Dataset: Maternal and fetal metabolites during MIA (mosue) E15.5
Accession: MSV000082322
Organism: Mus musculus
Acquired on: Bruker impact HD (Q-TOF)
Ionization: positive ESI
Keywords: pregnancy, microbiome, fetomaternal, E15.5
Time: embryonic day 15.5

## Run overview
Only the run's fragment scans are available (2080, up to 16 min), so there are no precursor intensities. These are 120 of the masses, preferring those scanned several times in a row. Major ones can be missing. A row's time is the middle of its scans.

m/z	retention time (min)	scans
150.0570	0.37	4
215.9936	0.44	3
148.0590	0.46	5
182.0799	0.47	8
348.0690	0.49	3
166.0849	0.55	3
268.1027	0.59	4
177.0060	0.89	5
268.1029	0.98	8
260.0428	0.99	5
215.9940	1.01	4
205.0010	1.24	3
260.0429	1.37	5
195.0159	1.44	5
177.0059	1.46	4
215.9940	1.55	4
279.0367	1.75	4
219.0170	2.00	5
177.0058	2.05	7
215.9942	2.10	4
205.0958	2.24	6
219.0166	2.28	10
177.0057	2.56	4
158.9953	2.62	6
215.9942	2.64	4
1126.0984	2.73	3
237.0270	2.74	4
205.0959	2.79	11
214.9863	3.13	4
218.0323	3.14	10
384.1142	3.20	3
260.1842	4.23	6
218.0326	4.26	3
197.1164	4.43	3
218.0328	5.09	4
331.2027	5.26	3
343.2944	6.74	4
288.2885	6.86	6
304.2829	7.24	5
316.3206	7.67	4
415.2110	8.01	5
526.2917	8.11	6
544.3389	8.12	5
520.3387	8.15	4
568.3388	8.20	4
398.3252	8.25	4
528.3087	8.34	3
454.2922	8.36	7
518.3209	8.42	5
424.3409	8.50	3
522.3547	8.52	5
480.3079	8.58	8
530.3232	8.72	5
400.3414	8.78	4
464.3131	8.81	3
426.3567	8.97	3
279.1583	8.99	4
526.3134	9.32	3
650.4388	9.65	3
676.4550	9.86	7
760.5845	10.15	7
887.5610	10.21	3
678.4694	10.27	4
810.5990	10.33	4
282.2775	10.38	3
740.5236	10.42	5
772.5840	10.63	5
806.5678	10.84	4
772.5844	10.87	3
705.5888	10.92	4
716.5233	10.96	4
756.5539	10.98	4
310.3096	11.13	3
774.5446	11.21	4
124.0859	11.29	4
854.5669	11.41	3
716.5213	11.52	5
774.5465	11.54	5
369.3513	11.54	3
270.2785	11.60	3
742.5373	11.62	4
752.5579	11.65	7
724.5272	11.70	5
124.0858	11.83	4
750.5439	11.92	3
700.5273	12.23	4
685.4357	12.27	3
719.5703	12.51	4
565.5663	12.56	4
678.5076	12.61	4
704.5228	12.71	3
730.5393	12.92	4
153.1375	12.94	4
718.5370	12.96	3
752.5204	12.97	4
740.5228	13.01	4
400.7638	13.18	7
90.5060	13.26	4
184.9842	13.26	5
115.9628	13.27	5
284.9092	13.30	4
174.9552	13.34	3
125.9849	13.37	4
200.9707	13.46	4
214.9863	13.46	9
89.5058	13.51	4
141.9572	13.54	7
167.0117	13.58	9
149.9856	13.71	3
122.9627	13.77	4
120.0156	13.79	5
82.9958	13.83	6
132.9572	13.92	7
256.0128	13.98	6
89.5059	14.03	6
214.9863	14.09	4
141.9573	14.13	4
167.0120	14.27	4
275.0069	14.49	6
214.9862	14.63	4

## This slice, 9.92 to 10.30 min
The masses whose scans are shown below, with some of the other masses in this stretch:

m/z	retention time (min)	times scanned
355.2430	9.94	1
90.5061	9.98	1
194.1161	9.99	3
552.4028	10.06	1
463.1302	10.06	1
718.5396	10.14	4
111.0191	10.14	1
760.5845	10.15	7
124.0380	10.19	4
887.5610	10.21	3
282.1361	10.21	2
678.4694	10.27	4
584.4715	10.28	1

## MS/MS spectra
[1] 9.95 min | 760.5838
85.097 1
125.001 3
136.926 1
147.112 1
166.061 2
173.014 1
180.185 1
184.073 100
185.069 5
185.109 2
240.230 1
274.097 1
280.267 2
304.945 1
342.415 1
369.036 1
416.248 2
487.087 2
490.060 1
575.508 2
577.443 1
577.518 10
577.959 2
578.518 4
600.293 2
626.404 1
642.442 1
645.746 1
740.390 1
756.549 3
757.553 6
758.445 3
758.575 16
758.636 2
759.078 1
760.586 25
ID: PC 34:1, C42H82NO8P, [M+H]+; phosphatidylcholine by its class-specific fragments.

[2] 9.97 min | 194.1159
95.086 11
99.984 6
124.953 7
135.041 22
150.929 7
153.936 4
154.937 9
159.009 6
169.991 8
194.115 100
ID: Neutral losses: C3H9N to 135.041. Ion formula probably C11H16NO2+. This scan alone may not settle the call.

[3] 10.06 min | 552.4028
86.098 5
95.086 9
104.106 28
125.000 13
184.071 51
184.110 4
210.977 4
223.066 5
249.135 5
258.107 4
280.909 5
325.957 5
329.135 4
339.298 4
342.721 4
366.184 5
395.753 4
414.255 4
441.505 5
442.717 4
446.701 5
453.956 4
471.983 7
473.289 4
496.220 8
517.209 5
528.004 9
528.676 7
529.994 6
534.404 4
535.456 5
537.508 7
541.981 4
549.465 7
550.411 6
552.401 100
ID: lysophosphatidylcholine; LPC 20:0; C28H58NO7P; [M+H]+.

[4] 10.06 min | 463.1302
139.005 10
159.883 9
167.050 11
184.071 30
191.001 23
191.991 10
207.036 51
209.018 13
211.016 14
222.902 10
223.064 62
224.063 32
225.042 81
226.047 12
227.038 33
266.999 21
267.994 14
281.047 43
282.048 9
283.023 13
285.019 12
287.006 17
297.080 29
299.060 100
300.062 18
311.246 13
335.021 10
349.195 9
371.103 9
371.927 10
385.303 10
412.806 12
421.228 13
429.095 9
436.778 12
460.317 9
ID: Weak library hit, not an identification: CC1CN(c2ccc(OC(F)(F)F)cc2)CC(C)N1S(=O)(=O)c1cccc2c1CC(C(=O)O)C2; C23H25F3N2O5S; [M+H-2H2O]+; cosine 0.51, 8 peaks.

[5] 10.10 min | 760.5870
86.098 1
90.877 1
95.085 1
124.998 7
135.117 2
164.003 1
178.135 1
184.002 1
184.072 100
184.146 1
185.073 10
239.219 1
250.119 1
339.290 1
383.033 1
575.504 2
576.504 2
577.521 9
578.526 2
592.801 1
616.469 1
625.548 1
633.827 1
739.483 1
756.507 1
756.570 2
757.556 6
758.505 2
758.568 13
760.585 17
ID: Lipid: PC 34:1 (C42H82NO8P, [M+H]+).

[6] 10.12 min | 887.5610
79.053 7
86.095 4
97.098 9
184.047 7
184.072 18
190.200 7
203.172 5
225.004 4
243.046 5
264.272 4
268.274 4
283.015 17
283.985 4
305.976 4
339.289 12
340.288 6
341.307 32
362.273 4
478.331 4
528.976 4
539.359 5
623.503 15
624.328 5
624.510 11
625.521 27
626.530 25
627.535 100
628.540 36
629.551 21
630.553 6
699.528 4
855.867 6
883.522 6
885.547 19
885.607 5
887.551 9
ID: Ion formula probably C47H84O13P+. This scan alone may not settle the call.

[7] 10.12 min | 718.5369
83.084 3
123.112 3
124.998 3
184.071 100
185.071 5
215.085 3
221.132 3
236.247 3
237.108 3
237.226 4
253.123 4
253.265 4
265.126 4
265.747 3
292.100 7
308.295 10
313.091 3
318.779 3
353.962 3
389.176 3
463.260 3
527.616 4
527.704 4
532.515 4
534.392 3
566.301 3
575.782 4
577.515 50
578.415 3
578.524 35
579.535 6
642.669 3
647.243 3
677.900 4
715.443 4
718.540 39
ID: Assigned product ions: 578.524 C33H73NO4P+, 577.515 C37H69O4+, 308.295 C20H38NO+, 184.071 C5H15NO4P+. Composition C39H77NO8P+; not identified further. (p = 1.00) Class: Glycerophospholipids.

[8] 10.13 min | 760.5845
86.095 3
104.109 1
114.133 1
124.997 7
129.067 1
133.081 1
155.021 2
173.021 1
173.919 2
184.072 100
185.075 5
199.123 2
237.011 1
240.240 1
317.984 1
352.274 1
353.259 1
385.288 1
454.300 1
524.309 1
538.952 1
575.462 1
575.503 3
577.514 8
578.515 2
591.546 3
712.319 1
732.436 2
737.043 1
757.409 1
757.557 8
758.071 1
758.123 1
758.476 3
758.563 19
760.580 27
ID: Assigned product ions: 577.514 C37H69O4+, 184.072 C5H15NO4P+. Level 3: PC 34:1 | C42H82NO8P | [M+H]+.

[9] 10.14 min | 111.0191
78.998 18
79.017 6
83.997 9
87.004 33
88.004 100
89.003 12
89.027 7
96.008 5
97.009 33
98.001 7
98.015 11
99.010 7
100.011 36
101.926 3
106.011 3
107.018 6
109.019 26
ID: Unknown.

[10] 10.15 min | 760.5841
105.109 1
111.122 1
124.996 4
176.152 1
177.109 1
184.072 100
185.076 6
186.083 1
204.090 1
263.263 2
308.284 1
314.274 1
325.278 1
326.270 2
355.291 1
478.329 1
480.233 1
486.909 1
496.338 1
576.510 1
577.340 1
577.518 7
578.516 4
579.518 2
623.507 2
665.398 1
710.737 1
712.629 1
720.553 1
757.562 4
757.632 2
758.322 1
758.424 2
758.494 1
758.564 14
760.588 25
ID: phosphatidylcholine; PC 34:1; C42H82NO8P; [M+H]+.

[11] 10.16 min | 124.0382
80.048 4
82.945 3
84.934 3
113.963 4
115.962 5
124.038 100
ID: Neutral losses: CO2 to 80.048. Ion formula probably C6H6NO2+. This scan alone may not settle the call.

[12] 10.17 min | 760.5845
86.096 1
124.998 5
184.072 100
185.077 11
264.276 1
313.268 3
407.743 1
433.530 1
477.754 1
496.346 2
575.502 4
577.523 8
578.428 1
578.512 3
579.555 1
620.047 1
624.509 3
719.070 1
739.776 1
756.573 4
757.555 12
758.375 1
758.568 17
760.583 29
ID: PC 34:1, C42H82NO8P, [M+H]+; phosphatidylcholine by its class-specific fragments.

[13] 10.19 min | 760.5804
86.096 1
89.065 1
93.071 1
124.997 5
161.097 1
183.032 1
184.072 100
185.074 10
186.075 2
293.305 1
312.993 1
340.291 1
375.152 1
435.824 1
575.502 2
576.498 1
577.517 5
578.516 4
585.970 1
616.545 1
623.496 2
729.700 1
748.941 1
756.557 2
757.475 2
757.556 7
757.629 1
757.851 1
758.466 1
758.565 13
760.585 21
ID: Assigned product ions: 577.517 C37H69O4+, 184.072 C5H15NO4P+. PC 34:1, C42H82NO8P, [M+H]+; phosphatidylcholine by its class-specific fragments.

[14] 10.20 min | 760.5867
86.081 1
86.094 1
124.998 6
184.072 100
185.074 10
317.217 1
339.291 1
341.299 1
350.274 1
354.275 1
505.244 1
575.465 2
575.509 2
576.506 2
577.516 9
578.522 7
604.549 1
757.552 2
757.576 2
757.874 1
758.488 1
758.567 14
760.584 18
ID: PC 34:1, C42H82NO8P, [M+H]+; phosphatidylcholine by its class-specific fragments.

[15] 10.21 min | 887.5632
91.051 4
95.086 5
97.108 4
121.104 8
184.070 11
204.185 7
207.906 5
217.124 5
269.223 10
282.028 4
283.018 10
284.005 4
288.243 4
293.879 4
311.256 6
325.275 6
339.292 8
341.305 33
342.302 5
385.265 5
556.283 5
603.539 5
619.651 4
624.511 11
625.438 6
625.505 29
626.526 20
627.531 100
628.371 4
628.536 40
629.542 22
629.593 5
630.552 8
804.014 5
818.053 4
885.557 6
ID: Fragments: 627.531 C41H71O4+, 625.438 C32H66O9P+, 341.305 C21H41O3+, 311.256 C19H35O3+. C47H84O13P+; most likely C47H83O13P as [M+H]+. No structure assigned. (p = 0.72) Class: Glycerophospholipids.

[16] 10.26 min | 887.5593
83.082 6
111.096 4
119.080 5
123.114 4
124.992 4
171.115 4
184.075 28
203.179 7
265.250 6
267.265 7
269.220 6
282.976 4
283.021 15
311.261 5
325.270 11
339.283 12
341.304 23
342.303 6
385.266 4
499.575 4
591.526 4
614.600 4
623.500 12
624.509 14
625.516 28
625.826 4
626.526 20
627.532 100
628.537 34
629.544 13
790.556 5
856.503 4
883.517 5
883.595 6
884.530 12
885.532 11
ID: Peaks explained: 629.544 C41H73O4+, 627.532 C41H71O4+, 341.304 C21H41O3+, 267.265 C18H35O+, 265.250 C18H33O+, 203.179 C15H23+. Likely the lipid PI 38:4 (C47H83O13P, [M+H]+). (p = 0.74)

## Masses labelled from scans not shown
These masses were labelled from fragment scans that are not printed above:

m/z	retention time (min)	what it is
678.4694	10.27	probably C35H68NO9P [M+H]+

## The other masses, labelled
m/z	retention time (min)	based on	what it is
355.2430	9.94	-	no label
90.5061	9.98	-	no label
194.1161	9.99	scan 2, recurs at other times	tentatively C11H16NO2+ (perhaps background, or a peak's tail)
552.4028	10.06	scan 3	LPC 20:0, C28H58NO7P [M+H]+
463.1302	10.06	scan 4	no label
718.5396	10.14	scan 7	C39H77NO8P+
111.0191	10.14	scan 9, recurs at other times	no label (perhaps background, or a peak's tail)
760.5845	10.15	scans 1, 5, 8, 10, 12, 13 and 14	PC 34:1, C42H82NO8P [M+H]+
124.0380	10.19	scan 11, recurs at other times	tentatively C6H6NO2+ (perhaps background, or a peak's tail)
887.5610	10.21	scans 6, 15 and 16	likely PI 38:4, C47H83O13P [M+H]+
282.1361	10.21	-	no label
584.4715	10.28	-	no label